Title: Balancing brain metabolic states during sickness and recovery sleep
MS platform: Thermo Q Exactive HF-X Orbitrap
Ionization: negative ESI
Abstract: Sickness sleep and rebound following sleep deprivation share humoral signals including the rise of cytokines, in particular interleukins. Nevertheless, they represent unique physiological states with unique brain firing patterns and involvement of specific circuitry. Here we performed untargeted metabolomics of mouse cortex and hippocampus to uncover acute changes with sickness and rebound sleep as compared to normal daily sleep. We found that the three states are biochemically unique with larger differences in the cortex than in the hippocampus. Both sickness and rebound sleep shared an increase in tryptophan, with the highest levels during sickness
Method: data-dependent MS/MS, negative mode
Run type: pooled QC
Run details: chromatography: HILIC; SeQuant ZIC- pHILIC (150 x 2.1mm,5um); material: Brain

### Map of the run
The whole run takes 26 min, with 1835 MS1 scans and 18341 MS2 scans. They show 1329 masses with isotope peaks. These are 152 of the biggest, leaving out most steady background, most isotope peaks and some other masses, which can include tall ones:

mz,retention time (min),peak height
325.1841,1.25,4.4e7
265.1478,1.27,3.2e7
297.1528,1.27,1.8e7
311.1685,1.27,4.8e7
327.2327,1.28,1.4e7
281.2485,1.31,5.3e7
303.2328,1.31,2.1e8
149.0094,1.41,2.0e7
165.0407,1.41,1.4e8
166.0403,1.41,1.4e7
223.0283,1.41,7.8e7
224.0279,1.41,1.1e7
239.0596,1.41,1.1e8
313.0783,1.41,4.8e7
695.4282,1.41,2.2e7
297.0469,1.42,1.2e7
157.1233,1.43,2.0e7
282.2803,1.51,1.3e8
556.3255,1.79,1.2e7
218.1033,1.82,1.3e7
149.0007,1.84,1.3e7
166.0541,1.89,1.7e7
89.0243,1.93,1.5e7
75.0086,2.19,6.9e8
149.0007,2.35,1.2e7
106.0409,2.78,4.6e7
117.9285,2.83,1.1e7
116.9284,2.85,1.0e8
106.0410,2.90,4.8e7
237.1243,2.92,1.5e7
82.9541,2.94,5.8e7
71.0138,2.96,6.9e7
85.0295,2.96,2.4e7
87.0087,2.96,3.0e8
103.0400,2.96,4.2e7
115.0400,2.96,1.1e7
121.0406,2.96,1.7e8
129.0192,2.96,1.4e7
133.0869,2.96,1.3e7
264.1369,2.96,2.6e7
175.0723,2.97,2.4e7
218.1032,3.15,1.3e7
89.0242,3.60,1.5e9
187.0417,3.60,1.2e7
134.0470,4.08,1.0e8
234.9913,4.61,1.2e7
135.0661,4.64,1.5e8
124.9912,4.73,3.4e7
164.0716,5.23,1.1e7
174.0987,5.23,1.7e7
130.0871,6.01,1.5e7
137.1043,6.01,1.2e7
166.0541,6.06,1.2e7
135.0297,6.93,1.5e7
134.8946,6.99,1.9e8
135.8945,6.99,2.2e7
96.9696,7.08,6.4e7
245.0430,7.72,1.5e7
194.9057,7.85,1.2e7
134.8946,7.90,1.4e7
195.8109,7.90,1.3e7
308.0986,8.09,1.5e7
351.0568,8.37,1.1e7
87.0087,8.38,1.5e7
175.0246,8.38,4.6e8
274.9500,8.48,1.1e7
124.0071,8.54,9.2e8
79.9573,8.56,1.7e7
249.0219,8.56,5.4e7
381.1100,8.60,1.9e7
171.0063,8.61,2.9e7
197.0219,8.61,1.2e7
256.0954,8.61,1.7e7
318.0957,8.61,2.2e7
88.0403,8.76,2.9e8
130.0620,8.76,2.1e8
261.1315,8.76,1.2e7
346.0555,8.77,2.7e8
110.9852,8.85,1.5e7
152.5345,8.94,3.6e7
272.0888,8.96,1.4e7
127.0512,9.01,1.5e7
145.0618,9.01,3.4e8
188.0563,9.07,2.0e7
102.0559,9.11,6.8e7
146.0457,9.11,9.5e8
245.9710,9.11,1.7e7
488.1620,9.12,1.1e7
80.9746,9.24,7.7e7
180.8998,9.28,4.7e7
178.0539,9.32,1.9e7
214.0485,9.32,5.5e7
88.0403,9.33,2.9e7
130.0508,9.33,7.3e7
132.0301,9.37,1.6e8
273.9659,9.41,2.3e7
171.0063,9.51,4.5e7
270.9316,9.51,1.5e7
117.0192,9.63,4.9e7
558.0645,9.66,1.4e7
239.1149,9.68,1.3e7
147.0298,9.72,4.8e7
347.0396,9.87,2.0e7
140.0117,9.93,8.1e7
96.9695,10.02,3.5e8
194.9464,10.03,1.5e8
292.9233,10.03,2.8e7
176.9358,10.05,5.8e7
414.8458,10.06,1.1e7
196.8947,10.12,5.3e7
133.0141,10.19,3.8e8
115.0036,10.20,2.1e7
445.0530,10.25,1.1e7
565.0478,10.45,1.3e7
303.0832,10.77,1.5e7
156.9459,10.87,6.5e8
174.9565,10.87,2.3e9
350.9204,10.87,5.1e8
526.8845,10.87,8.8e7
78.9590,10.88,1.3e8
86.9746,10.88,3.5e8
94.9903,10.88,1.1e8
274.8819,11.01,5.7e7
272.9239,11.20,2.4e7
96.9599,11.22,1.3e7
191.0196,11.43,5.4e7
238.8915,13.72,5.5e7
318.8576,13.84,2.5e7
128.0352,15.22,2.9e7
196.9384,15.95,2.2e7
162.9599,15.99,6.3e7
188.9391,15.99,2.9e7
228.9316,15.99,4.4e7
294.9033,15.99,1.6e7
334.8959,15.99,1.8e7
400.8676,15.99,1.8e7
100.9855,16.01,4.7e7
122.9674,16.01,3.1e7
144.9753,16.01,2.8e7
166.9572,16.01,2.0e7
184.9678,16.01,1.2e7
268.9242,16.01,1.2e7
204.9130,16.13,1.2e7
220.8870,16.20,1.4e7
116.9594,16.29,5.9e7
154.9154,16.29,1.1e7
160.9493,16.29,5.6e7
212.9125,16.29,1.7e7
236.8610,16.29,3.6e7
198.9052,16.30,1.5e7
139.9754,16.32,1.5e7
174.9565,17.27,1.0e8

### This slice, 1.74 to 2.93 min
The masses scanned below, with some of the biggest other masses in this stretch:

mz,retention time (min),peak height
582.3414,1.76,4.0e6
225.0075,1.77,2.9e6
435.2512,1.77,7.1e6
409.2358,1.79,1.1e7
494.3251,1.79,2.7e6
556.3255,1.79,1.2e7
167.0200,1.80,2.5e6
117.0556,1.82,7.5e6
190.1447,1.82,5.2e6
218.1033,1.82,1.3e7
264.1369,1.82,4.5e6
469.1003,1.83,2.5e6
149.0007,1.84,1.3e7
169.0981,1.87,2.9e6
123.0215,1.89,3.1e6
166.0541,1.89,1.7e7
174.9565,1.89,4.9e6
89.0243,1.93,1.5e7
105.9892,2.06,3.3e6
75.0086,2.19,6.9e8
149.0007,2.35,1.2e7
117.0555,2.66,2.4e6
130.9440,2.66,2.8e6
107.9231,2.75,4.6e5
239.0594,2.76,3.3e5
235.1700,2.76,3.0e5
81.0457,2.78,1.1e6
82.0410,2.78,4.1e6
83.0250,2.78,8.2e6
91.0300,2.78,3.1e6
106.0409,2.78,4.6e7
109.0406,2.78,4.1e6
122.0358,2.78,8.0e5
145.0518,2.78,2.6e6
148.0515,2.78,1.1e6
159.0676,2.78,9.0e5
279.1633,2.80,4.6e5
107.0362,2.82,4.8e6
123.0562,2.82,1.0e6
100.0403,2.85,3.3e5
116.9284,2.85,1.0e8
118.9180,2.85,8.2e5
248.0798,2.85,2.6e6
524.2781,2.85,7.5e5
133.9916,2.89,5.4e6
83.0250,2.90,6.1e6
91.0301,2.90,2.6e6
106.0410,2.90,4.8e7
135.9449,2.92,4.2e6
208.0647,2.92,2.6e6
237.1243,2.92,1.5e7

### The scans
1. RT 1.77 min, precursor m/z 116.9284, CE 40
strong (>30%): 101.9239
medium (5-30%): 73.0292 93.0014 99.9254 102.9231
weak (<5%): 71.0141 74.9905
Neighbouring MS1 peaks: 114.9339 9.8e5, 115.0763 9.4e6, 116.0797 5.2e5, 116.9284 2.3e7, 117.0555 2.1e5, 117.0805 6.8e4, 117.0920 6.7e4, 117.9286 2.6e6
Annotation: Likely inorganic or metal-containing ion. (p = 0.80)

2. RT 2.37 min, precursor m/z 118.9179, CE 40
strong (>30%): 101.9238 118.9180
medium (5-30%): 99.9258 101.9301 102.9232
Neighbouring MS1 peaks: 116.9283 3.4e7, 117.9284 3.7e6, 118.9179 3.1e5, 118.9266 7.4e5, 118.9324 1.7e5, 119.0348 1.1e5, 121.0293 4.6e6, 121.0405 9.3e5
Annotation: Likely inorganic or metal-containing ion. (p = 0.80) The spectrum may be mixed.

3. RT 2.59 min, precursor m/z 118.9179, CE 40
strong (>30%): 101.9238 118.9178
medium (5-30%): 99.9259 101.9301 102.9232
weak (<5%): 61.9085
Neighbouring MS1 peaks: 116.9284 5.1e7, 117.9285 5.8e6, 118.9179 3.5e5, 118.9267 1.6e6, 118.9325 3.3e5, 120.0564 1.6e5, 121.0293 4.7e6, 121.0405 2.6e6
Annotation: Likely inorganic or metal-containing ion. (p = 0.80) The spectrum may be mixed.

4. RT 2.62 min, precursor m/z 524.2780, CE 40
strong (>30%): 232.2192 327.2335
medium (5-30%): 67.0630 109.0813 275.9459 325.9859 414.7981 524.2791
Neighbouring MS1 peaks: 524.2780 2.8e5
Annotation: A weak lead: LPE 22:6, C27H44NO7P, [M-H]-. (p = 0.57).
Peak formulas, by exact mass:
524.2791 = C27H43NO7P- precursor
327.2335 = C22H31O2-

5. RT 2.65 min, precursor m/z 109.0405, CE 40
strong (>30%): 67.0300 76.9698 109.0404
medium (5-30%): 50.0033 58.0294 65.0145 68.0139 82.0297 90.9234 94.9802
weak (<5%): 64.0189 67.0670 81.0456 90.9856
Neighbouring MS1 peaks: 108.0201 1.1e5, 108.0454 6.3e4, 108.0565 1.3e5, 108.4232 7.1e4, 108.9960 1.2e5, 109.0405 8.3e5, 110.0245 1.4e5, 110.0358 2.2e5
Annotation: Ion C5H5N2O-, likely [M-H]- of C5H6N2O; structure open. (p = 0.95).
Peak formulas, by exact mass:
109.0404 = C5H5N2O- precursor
82.0297 = C4H4NO- (HCN lost)
81.0456 = C4H5N2- (CO lost)
68.0139 = C3H2NO- (C2H3N lost)
67.0300 = C3H3N2- (C2H2O lost)
65.0145 = C3HN2- (C2H4O lost)
50.0033 = C3N- (C2H5NO lost)
Chance of each structure for C5H6N2O [M-H]-:
N-[(Z)-2-cyanoethenyl]acetamide, CC(=O)NC=CC#N (33%)
N-(1-cyanoethenyl)acetamide, C=C(C#N)NC(C)=O (12%)
1-Acetylimidazole, CC(=O)n1ccnc1 (4%)
none of these (51%)

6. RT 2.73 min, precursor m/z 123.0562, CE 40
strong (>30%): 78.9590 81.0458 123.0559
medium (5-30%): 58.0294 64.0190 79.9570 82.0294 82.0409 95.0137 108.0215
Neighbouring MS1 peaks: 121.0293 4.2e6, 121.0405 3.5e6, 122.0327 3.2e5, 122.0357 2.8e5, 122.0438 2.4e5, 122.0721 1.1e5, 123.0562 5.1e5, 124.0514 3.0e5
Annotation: Ion C6H7N2O-, likely [M-H]- of C6H8N2O; structure open. (p = 0.98).
Peak formulas, by exact mass:
123.0559 = C6H7N2O- precursor
82.0294 = C4H4NO- (C2H3N lost)
81.0458 = C4H5N2- (C2H2O lost)
64.0190 = C4H2N- (C2H5NO lost)
58.0294 = C2H4NO- (C4H3N lost)
Chance of each structure for C6H8N2O [M-H]-:
N-[(E)-1-cyanoprop-1-en-2-yl]acetamide, CC(=O)NC(C)=CC#N (18%)
none of these (82%)

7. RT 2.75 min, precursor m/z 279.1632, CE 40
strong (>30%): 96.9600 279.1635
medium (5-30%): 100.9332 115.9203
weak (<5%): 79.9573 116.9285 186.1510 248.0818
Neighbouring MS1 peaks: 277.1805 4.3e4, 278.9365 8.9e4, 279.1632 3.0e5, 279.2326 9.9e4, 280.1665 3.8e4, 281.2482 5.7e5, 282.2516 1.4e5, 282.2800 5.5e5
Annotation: Tentative composition C13H27O4S-. (p = 0.57). Likely class: Organic sulfuric acids and derivatives.
Peak formulas, by exact mass:
279.1635 = C13H27O4S- precursor
96.9600 = HO4S-

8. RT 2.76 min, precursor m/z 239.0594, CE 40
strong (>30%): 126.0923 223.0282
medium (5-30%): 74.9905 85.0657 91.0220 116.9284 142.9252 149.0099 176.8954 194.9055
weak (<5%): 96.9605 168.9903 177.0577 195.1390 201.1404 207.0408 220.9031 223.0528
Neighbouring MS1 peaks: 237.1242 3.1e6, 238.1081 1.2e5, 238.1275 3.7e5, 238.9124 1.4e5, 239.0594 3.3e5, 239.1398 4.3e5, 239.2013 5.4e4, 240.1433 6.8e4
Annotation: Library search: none. No confident formula. Low-mass fragments fit 85.0657 C5H9O-. The spectrum may be mixed.

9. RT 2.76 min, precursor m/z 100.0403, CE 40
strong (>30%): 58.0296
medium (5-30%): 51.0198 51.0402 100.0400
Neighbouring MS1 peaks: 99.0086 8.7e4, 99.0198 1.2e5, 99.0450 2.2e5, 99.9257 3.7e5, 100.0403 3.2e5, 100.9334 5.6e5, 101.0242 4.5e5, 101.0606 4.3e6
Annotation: Ion C4H6NO2-, likely [M-H]- of C4H7NO2; structure open. (p = 0.90) The spectrum may be mixed.
Peak formulas, by exact mass:
100.0400 = C4H6NO2- precursor
58.0296 = C2H4NO- (C2H2O lost)
Chance of each structure for C4H7NO2 [M-H]-:
Diacetamide, CC(=O)NC(C)=O (35%)
none of these (65%)

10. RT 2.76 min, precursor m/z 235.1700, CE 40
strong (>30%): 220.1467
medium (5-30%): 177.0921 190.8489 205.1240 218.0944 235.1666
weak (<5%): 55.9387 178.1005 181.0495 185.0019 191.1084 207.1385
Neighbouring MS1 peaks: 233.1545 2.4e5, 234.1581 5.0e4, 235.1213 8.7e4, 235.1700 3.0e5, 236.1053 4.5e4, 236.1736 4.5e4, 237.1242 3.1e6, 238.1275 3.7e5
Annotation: Ion C15H23O2-, likely [M-H]- of C15H24O2; structure open. (p = 0.98).
Peak formulas, by exact mass:
220.1467 = C14H20O2-•
207.1385 = C13H19O2- (C2H4 lost)
205.1240 = C13H17O2- (C2H6 lost)
177.0921 = C11H13O2- (C4H10 lost)
Chance of each structure for C15H24O2 [M-H]-:
2,6-di-tert-butyl-4-methoxyphenol, COc1cc(C(C)(C)C)c(O)c(C(C)(C)C)c1 (30%)
2,5-Di-tert-butyl-4-methoxyphenol, COc1cc(C(C)(C)C)c(O)cc1C(C)(C)C (16%)
none of these (54%)

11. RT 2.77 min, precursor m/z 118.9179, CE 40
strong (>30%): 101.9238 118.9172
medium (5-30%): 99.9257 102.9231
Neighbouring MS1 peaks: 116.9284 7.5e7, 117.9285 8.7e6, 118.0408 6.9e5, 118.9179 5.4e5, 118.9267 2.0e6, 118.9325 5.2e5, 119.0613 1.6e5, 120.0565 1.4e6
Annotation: Likely inorganic or metal-containing ion. (p = 0.80) The spectrum may be mixed.

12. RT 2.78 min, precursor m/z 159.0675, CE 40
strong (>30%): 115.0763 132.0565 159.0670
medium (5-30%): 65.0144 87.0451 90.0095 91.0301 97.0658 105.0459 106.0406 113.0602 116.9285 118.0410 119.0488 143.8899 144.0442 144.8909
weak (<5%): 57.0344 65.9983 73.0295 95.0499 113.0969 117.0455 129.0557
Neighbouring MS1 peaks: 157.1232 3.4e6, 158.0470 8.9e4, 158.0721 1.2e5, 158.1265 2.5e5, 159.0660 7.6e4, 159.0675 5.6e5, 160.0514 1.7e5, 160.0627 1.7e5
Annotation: Tentative composition C8H7N4-. A better scan would help confirm this. (p = 0.71).
Peak formulas, by exact mass:
159.0670 = C8H7N4- precursor
144.0442 = C7H4N4-•
132.0565 = C7H6N3- (HCN lost)
119.0488 = C6H5N3-•
118.0410 = C6H4N3- (C2H3N lost)
117.0455 = C7H5N2- (CH2N2 lost)
106.0406 = C5H4N3- (C3H3N lost)
105.0459 = C6H5N2- (C2H2N2 lost)
91.0301 = C5H3N2- (C3H4N2 lost)
90.0095 = C4N3- (C4H7N lost)
65.0144 = C3HN2- (C5H6N2 lost)

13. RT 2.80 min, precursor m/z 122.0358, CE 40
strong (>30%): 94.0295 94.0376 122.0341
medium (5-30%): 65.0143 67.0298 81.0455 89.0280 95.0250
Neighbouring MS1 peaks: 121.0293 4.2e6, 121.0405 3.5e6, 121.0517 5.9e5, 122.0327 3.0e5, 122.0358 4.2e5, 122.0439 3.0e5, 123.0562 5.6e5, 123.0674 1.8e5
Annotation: Ion C5H4N3O-, likely [M-H]- of C5H5N3O; structure open. The spectrum may be mixed.

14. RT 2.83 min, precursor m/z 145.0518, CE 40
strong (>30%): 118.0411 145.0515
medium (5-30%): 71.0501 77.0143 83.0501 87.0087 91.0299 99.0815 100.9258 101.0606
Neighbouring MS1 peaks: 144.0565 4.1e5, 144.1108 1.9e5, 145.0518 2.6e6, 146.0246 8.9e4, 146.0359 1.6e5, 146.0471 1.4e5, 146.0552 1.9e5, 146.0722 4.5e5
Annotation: Ion C7H5N4-, likely [M-H]- of C7H6N4; structure open. A better scan would help confirm this. (p = 0.75).
Peak formulas, by exact mass:
145.0515 = C7H5N4- precursor
118.0411 = C6H4N3- (HCN lost)
91.0299 = C5H3N2- (C2H2N2 lost)
77.0143 = C4HN2- (C3H4N2 lost)

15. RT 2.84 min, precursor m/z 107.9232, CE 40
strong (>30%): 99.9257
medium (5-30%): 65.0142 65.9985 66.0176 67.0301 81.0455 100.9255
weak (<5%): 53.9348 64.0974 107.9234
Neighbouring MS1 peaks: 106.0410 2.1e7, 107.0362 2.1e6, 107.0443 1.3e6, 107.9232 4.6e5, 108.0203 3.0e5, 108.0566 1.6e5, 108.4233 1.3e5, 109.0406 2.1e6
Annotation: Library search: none. No confident formula. The spectrum may be mixed.

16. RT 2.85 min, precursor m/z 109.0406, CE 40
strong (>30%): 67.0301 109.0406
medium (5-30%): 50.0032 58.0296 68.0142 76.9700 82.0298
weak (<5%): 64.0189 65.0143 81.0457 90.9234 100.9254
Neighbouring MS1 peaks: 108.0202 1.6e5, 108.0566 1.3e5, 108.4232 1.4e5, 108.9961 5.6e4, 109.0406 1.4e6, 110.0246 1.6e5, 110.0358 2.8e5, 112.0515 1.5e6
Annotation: Composition C5H5N2O-; not identified further. (p = 1.00).
Peak formulas, by exact mass:
109.0406 = C5H5N2O- precursor
82.0298 = C4H4NO- (HCN lost)
68.0142 = C3H2NO- (C2H3N lost)
67.0301 = C3H3N2- (C2H2O lost)
50.0032 = C3N- (C2H5NO lost)

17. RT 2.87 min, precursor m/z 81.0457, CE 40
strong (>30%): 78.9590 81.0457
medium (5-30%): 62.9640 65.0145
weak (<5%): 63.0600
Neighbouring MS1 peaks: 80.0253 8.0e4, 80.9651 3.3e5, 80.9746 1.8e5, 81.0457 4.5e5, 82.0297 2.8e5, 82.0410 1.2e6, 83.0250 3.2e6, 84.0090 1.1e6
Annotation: Tentative composition C4H5N2-. May be an in-source fragment. The spectrum may be mixed.

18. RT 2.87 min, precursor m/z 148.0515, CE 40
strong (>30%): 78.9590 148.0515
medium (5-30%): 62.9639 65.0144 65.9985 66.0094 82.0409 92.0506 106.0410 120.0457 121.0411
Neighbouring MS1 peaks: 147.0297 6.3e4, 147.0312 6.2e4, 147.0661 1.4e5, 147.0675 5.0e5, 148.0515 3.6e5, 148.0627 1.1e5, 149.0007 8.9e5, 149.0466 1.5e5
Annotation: Ion C7H6N3O-, likely [M-H]- of C7H7N3O; structure open.

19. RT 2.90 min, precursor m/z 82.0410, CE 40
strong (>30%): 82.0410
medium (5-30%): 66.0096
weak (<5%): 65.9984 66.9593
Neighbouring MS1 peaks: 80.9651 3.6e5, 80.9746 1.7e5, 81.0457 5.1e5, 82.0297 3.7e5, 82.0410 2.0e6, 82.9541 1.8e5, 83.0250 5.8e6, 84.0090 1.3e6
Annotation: Ion C3H4N3-, likely [M-H]- of C3H5N3; structure open. (p = 0.91)

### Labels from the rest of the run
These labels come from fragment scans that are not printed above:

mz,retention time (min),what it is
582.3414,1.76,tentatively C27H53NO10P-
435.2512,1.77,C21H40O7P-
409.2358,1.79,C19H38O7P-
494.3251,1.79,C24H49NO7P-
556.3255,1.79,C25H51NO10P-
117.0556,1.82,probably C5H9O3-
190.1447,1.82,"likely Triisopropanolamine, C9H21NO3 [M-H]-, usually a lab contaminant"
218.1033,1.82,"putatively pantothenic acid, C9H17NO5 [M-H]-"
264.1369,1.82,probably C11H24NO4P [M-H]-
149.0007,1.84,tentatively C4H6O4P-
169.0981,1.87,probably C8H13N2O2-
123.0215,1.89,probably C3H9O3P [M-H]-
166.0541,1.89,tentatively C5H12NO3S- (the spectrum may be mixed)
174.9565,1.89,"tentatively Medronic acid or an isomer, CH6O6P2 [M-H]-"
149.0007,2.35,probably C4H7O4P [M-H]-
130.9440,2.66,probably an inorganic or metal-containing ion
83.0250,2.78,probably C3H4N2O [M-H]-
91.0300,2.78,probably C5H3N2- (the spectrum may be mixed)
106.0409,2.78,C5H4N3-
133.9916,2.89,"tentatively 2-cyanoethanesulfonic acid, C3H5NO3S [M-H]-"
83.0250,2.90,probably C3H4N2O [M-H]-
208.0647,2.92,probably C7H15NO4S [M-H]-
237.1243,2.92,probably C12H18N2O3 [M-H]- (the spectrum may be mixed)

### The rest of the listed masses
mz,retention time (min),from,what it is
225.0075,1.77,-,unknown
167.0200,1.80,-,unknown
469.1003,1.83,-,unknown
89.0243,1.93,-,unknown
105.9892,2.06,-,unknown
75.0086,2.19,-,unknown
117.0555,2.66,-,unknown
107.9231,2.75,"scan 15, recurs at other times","unknown (perhaps background, or a peak's tail)"
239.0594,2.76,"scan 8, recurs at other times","unknown (perhaps background, or a peak's tail)"
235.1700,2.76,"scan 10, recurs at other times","probably C15H24O2 [M-H]- (perhaps background, or a peak's tail)"
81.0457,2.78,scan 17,tentatively C4H5N2- (the spectrum may be mixed)
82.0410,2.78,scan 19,probably C3H5N3 [M-H]-
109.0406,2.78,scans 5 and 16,probably C5H6N2O [M-H]-
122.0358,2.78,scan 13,probably C5H5N3O [M-H]- (the spectrum may be mixed)
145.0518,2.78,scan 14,probably C7H6N4 [M-H]-
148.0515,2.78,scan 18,probably C7H7N3O [M-H]-
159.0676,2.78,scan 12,tentatively C8H7N4-
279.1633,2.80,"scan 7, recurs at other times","tentatively C13H27O4S- (perhaps background, or a peak's tail)"
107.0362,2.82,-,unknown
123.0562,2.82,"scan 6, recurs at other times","probably C6H8N2O [M-H]- (perhaps background, or a peak's tail)"
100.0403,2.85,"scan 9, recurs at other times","probably C4H7NO2 [M-H]- (the spectrum may be mixed) (perhaps background, or a peak's tail)"
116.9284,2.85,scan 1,probably an inorganic or metal-containing ion
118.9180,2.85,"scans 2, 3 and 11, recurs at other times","probably an inorganic or metal-containing ion (perhaps background, or a peak's tail)"
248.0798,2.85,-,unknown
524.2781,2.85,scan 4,"tentatively LPE 22:6, C27H44NO7P [M-H]-"
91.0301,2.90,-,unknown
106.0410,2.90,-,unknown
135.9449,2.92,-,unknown